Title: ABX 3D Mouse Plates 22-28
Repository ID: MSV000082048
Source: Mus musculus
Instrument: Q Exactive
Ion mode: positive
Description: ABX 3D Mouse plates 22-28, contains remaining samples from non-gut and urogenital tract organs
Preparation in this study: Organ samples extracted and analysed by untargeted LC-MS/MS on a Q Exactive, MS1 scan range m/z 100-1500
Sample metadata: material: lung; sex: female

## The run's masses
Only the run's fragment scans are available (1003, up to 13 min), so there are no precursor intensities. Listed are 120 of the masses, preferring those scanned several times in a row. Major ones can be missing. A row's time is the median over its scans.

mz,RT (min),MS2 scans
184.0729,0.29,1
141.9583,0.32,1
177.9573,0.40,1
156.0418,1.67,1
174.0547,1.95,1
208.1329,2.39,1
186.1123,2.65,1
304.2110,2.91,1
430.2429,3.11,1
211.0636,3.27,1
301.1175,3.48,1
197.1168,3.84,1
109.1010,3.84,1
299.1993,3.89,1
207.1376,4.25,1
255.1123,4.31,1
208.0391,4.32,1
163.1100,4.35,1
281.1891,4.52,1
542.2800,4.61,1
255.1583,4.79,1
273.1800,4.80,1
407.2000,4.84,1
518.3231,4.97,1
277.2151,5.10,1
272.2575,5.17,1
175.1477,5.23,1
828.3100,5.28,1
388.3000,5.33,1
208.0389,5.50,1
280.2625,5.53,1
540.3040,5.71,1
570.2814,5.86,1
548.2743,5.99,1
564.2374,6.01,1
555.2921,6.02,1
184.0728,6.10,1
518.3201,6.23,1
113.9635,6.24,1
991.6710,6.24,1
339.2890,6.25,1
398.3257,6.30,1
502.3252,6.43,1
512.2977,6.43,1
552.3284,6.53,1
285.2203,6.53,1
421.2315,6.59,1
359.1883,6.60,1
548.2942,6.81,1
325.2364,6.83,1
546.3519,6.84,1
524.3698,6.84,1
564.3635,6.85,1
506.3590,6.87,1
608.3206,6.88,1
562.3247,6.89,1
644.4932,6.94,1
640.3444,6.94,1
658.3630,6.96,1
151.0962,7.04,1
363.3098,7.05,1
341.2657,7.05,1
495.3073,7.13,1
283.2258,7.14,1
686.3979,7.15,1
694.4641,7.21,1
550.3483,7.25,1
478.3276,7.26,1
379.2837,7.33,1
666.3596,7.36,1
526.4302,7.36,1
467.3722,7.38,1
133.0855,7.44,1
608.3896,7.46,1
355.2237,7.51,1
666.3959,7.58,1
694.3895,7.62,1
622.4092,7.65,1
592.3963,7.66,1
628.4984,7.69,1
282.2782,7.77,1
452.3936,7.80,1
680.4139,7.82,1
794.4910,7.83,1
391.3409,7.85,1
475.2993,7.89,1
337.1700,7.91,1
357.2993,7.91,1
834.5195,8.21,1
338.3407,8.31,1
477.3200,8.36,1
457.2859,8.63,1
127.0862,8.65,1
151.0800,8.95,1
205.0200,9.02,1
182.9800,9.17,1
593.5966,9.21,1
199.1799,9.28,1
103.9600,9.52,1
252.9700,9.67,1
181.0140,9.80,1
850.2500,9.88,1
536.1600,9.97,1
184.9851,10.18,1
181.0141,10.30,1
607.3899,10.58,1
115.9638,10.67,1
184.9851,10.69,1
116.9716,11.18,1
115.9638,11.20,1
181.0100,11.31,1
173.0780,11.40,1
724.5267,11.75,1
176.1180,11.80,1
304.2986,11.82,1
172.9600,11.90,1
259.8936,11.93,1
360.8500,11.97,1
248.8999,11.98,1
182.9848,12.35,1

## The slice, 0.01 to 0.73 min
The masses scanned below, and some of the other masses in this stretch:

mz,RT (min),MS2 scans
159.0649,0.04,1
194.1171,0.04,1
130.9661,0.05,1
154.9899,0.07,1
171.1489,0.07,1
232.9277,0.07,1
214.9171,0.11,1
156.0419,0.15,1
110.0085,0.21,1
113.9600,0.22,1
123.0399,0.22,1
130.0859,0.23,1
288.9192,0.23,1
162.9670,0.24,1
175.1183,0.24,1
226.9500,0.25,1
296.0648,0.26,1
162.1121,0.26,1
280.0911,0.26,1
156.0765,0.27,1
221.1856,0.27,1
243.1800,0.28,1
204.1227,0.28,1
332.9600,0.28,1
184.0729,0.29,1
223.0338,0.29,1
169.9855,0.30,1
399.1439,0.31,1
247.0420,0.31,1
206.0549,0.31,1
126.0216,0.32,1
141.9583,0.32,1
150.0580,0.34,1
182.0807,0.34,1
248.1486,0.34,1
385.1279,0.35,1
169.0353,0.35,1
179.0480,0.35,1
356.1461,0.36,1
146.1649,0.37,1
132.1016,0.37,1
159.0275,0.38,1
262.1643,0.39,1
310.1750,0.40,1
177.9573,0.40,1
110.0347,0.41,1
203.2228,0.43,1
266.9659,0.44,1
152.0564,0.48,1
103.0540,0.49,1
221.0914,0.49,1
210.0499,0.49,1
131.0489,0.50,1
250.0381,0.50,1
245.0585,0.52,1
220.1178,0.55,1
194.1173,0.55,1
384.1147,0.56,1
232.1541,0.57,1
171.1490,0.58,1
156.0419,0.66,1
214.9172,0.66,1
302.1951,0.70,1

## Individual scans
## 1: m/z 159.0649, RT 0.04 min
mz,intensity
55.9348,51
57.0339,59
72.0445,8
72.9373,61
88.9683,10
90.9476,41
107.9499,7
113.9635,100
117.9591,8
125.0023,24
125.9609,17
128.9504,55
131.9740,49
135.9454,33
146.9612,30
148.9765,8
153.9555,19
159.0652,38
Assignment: Tentative composition C7H11O4+. A better scan would help confirm this. Much of the strong signal is not assigned to this ion.

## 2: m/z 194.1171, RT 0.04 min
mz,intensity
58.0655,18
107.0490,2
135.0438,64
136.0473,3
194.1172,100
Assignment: Tentatively (4-carboxyphenyl)methyl-trimethylazanium, C[N+](C)(C)Cc1ccc(C(=O)O)cc1 (C11H16NO2, [M]+). Confidence 0.58.
Structure candidates for C11H16NO2 [M]+, most likely first:
  (4-carboxyphenyl)methyl-trimethylazanium, C[N+](C)(C)Cc1ccc(C(=O)O)cc1: 0.58
  (3-carboxyphenyl)methyl-trimethylazanium, C[N+](C)(C)Cc1cccc(C(=O)O)c1: 0.06
  something else: 0.36
Peak assignments:
  58.0655: C3H8N+
  135.0438: C8H7O2+ loss of C3H9N
  194.1172: precursor

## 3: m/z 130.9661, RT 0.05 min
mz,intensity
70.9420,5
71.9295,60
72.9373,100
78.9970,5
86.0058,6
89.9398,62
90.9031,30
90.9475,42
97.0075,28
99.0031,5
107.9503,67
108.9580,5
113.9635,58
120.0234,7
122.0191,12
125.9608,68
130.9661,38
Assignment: Likely iron adduct ion: FeC2H5NO2+. Confidence 0.97.

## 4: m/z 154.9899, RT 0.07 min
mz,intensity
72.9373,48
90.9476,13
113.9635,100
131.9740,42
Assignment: Reads as inorganic or metal-containing ion. Confidence 0.80.

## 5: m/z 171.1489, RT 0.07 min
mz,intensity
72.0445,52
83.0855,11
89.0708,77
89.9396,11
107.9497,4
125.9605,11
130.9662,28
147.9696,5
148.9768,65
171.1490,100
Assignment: Tentatively 3-Cyclohexyl-1,1-dimethylurea, CN(C)C(=O)NC1CCCCC1 (C9H18N2O, [M+H]+). Confidence 0.60.
Structure candidates for C9H18N2O [M+H]+, most likely first:
  3-Cyclohexyl-1,1-dimethylurea, CN(C)C(=O)NC1CCCCC1: 0.60
  something else: 0.40
Peak assignments:
  72.0445: C3H6NO+ loss of C6H13N
  83.0855: C6H11+ loss of C3H8N2O
  89.0708: C3H9N2O+ loss of C6H10
  171.1490: precursor

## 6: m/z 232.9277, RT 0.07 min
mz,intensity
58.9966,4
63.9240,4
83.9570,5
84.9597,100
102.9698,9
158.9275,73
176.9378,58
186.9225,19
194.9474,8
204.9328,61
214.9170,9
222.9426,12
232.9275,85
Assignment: Reads as inorganic or metal-containing ion. Confidence 0.80.

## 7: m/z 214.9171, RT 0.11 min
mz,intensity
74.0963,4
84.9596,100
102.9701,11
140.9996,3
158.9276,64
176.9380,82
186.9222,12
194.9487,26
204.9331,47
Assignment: Reads as inorganic or metal-containing ion. Confidence 0.80.

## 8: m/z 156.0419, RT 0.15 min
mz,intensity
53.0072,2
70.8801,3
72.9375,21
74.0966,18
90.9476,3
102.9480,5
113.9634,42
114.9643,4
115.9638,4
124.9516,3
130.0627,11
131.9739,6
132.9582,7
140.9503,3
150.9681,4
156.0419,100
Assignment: Reads as inorganic or metal-containing ion. A better scan would help confirm this. Confidence 0.78.

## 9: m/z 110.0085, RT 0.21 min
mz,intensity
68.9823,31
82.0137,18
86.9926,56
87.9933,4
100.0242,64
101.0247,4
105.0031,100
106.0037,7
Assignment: Likely magnesium adduct ion: MgC3H4NO2+. Confidence 0.96.

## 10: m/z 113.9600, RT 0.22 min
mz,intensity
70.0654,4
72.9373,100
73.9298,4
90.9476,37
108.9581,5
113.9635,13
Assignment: Reads as inorganic or metal-containing ion. Confidence 0.80.

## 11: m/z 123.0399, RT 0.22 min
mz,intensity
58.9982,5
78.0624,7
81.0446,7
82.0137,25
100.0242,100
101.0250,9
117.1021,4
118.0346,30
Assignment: Likely magnesium adduct ion: MgC4H7N2O+. Confidence 0.89.

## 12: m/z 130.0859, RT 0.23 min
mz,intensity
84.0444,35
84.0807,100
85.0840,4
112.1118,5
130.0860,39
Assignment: Tentatively Pipecolic acid, O=C(O)C1CCCCN1 (C6H11NO2, [M+H]+). Confidence 0.70.
Structure candidates for C6H11NO2 [M+H]+, most likely first:
  Pipecolic acid, O=C(O)C1CCCCN1: 0.70
  something else: 0.30
Peak assignments:
  84.0444: C4H6NO+ loss of C2H6O
  84.0807: C5H10N+ loss of CH2O2
  130.0860: precursor

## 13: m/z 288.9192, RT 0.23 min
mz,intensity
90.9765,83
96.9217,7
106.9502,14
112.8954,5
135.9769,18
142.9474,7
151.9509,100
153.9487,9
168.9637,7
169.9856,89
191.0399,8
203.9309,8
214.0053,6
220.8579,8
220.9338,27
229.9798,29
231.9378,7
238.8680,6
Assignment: Reads as inorganic or metal-containing ion. Confidence 0.80.

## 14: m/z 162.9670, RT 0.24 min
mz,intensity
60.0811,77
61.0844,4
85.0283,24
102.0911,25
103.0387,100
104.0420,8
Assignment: Reads as inorganic or metal-containing ion. A better scan would help confirm this. Confidence 0.78.

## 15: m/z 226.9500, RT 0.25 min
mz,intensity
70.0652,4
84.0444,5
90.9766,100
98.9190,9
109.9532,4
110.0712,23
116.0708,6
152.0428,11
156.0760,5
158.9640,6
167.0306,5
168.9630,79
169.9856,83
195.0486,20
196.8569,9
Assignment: Reads as salt cluster ion. A better scan would help confirm this. Confidence 0.75.

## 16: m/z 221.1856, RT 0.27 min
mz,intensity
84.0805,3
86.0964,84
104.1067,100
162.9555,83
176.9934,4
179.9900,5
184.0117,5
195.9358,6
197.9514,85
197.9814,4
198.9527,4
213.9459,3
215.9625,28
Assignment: By mass alone: 104.1067 C5H14NO+, 86.0964 C5H12N+. Often a marker: 104.1067 (choline), 86.0964 (leucine or isoleucine immonium); isomers are possible.

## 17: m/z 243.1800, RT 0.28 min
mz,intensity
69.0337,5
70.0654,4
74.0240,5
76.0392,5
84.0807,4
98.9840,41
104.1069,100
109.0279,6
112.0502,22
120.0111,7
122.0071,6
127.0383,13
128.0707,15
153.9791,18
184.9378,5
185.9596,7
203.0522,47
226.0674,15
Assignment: By mass alone: 128.0707 C6H10NO2+, 112.0502 C4H6N3O+, 104.1069 C5H14NO+, 76.0392 C2H6NO2+. Often a marker: 104.1069 (choline); isomers are possible.

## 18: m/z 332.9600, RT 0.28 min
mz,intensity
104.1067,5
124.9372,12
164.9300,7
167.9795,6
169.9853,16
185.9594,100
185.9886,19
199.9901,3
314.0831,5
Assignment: Reads as inorganic or metal-containing ion. Confidence 0.80.

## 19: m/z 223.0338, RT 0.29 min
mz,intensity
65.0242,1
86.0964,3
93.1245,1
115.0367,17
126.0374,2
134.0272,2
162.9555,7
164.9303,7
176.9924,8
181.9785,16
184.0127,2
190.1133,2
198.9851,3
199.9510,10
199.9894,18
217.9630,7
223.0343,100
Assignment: Neutral losses: C2H6O to 176.9924.

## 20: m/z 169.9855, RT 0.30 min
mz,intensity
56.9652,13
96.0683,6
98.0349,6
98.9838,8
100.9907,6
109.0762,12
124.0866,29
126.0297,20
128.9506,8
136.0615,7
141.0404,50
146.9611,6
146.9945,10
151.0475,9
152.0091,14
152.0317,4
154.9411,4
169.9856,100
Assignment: Reads as inorganic or metal-containing ion. A better scan would help confirm this. Confidence 0.78.

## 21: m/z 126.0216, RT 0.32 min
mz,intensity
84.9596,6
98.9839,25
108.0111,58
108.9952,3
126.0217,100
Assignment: [M+H]+ of C2H7NO3S: Taurine, NCCS(=O)(=O)O. Confidence 0.97.
Structure candidates for C2H7NO3S [M+H]+, most likely first:
  Taurine, NCCS(=O)(=O)O: 0.97
  something else: 0.03
Peak assignments:
  108.0111: C2H6NO2S+ loss of H2O
  108.9952: C2H5O3S+ loss of NH3
  126.0217: precursor

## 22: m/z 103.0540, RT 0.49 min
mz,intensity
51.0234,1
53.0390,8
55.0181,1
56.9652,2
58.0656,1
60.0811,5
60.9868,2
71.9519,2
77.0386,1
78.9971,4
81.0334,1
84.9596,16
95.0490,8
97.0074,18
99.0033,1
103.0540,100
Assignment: Ion formula C8H7+; adduct and structure open. A better scan would help confirm this.

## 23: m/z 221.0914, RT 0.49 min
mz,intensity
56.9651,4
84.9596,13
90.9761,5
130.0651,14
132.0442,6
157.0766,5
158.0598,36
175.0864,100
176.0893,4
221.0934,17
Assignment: Tentatively Oxindolylalanine, NC(CC1C(=O)Nc2ccccc21)C(=O)O (C11H12N2O3, [M+H]+). Confidence 0.62.
Structure candidates for C11H12N2O3 [M+H]+, most likely first:
  Oxindolylalanine, NC(CC1C(=O)Nc2ccccc21)C(=O)O: 0.62
  O=C(O)C1CC2c3ccccc3NOC2N1: 0.04
  2-(3-amino-2-oxo-3,4-dihydro-1H-quinolin-4-yl)acetic acid, NC1C(=O)Nc2ccccc2C1CC(=O)O: 0.04
  O=C(O)C1CC2(O)c3ccccc3NC2N1: 0.03
  something else: 0.27
Peak assignments:
  130.0651: C9H8N+ loss of C2H5NO3
  132.0442: C8H6NO+ loss of C3H7NO2
  157.0766: C10H9N2+ loss of CH2O2 + H2O
  158.0598: C10H8NO+ loss of CH5NO2
  175.0864: C10H11N2O+ loss of CH2O2
  221.0934: precursor

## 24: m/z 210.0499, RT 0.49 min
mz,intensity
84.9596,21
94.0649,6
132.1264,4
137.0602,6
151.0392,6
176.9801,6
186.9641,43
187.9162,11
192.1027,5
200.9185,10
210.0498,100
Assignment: Reads as inorganic or metal-containing ion. A better scan would help confirm this. Confidence 0.78.

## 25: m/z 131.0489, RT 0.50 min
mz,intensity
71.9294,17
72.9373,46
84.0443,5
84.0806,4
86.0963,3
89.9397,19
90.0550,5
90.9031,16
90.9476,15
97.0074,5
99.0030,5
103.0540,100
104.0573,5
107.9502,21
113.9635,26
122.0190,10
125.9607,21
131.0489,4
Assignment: Ion formula C9H7O+; adduct and structure open. Much of the strong signal is not assigned to this ion.

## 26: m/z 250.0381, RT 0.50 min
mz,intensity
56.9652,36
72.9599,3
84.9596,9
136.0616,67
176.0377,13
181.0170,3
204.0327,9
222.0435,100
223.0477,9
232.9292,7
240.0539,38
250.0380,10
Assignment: Neutral losses: CO to 222.0435, C2H2O3 to 176.0377. By mass alone: 136.0616 C5H6N5+. Often a marker: 136.0616 (protonated adenine); isomers are possible.

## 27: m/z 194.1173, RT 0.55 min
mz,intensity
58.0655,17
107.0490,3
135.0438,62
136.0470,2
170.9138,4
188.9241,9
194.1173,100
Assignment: Tentatively (4-carboxyphenyl)methyl-trimethylazanium, C[N+](C)(C)Cc1ccc(C(=O)O)cc1 (C11H16NO2, [M]+). Confidence 0.57.
Structure candidates for C11H16NO2 [M]+, most likely first:
  (4-carboxyphenyl)methyl-trimethylazanium, C[N+](C)(C)Cc1ccc(C(=O)O)cc1: 0.57
  (3-carboxyphenyl)methyl-trimethylazanium, C[N+](C)(C)Cc1cccc(C(=O)O)c1: 0.06
  something else: 0.37
Peak assignments:
  58.0655: C3H8N+
  107.0490: C7H7O+ loss of C4H9NO
  135.0438: C8H7O2+ loss of C3H9N
  194.1173: precursor

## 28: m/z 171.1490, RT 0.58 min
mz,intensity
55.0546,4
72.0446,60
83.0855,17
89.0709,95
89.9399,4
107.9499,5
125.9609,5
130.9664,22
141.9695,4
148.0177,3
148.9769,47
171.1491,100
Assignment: Tentatively 3-Cyclohexyl-1,1-dimethylurea, CN(C)C(=O)NC1CCCCC1 (C9H18N2O, [M+H]+). Confidence 0.59.
Structure candidates for C9H18N2O [M+H]+, most likely first:
  3-Cyclohexyl-1,1-dimethylurea, CN(C)C(=O)NC1CCCCC1: 0.59
  something else: 0.41
Peak assignments:
  55.0546: C4H7+
  72.0446: C3H6NO+ loss of C6H13N
  83.0855: C6H11+ loss of C3H8N2O
  89.0709: C3H9N2O+ loss of C6H10
  171.1491: precursor

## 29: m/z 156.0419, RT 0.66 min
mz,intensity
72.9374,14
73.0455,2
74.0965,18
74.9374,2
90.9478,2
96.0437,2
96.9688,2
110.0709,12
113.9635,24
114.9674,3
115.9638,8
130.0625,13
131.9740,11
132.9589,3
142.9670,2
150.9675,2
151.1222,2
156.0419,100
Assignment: Reads as inorganic or metal-containing ion. A better scan would help confirm this. Confidence 0.78.

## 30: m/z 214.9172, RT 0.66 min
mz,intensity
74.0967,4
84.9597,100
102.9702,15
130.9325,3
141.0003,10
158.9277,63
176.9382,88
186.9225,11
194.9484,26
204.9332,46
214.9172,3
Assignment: Reads as inorganic or metal-containing ion. Confidence 0.80.

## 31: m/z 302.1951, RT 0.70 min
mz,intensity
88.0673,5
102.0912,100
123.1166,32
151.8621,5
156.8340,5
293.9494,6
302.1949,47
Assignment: Tentative composition C15H28NO5+. Confidence 0.85.
Structure candidates for C15H27NO5 [M+H]+, most likely first:
  CC1(C)CC(OC(=O)CCC(=O)O)CC(C)(C)N1CCO: 0.16
  CCON1C(C)(C)CC(OC(=O)CCC(=O)O)CC1(C)C: 0.05
  something else: 0.79
Peak assignments:
  102.0912: C5H12NO+
  123.1166: C9H15+
  302.1949: precursor

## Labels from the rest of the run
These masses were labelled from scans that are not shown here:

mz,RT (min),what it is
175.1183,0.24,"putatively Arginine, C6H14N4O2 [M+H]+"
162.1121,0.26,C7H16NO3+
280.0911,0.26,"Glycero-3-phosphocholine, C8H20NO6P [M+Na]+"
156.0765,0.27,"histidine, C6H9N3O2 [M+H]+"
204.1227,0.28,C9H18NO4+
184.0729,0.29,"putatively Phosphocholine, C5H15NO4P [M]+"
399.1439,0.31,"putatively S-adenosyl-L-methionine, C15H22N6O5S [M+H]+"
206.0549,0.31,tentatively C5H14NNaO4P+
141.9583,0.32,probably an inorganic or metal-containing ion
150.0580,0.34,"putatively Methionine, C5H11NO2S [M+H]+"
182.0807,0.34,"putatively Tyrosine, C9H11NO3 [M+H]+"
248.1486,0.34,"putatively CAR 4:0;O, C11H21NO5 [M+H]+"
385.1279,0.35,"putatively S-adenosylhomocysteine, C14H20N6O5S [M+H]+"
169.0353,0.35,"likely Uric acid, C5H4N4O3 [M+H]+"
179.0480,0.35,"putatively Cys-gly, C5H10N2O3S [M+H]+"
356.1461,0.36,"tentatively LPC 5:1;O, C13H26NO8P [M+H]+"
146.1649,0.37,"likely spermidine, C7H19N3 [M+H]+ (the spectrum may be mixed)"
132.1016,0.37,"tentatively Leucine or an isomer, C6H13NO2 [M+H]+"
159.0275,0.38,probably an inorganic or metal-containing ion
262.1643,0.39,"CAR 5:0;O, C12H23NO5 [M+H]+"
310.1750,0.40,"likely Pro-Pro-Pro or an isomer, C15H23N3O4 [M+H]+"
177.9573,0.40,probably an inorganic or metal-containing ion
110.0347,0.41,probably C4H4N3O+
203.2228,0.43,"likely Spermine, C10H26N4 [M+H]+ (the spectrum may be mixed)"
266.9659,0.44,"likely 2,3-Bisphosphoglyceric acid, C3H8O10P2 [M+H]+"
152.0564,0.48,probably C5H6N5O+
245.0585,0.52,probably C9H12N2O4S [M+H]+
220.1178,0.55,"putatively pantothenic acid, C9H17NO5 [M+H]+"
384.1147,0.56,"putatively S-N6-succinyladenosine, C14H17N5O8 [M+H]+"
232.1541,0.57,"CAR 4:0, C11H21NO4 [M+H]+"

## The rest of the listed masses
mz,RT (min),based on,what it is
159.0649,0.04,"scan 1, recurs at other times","tentatively C7H11O4+ (the spectrum may be mixed) (perhaps background, or a peak's tail)"
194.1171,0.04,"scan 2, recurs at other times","tentatively (4-carboxyphenyl)methyl-trimethylazanium, C11H16NO2 [M]+, usually a lab contaminant (perhaps background, or a peak's tail)"
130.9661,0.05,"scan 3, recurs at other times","probably an iron adduct ion (perhaps background, or a peak's tail)"
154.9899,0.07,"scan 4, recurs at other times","probably an inorganic or metal-containing ion (perhaps background, or a peak's tail)"
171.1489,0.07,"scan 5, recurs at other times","tentatively 3-Cyclohexyl-1,1-dimethylurea, C9H18N2O [M+H]+ (perhaps background, or a peak's tail)"
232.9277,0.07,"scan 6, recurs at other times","probably an inorganic or metal-containing ion (perhaps background, or a peak's tail)"
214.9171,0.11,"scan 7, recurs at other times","probably an inorganic or metal-containing ion (perhaps background, or a peak's tail)"
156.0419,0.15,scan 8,probably an inorganic or metal-containing ion
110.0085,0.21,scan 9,probably a magnesium adduct ion
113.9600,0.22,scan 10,probably an inorganic or metal-containing ion
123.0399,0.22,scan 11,probably a magnesium adduct ion
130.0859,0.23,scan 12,"tentatively Pipecolic acid, C6H11NO2 [M+H]+"
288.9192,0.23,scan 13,probably an inorganic or metal-containing ion
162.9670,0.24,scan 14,probably an inorganic or metal-containing ion
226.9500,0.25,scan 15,probably a salt cluster ion
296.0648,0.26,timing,probably [M+K]+ of the molecule that gives 280.0911 (Glycero-3-phosphocholine)
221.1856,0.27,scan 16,unlabelled
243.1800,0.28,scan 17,unlabelled
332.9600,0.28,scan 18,probably an inorganic or metal-containing ion
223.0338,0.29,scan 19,unlabelled
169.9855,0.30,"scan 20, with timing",probably [M+2Na-H]+ of the molecule that gives 126.0216 (Taurine)
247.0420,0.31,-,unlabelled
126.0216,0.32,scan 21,"Taurine, C2H7NO3S [M+H]+"
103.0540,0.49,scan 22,probably C8H7+
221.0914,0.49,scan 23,"tentatively Oxindolylalanine, C11H12N2O3 [M+H]+"
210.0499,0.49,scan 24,probably an inorganic or metal-containing ion
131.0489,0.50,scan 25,probably C9H7O+ (the spectrum may be mixed)
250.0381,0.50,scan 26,unlabelled
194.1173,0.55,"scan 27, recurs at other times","tentatively (4-carboxyphenyl)methyl-trimethylazanium, C11H16NO2 [M]+, usually a lab contaminant (perhaps background, or a peak's tail)"
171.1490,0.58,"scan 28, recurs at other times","tentatively 3-Cyclohexyl-1,1-dimethylurea, C9H18N2O [M+H]+ (perhaps background, or a peak's tail)"
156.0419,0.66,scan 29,probably an inorganic or metal-containing ion
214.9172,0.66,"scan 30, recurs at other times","probably an inorganic or metal-containing ion (perhaps background, or a peak's tail)"
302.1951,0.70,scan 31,tentatively C15H28NO5+

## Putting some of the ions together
- At 0.26 min, 2 masses probably come from one molecule, Glycero-3-phosphocholine (C8H20NO6P): 280.0911 [M+Na]+ and 296.0648 [M+K]+.
- At 0.32 min, 2 masses probably come from one molecule, Taurine (C2H7NO3S): 126.0216 [M+H]+ and 169.9855 [M+2Na-H]+.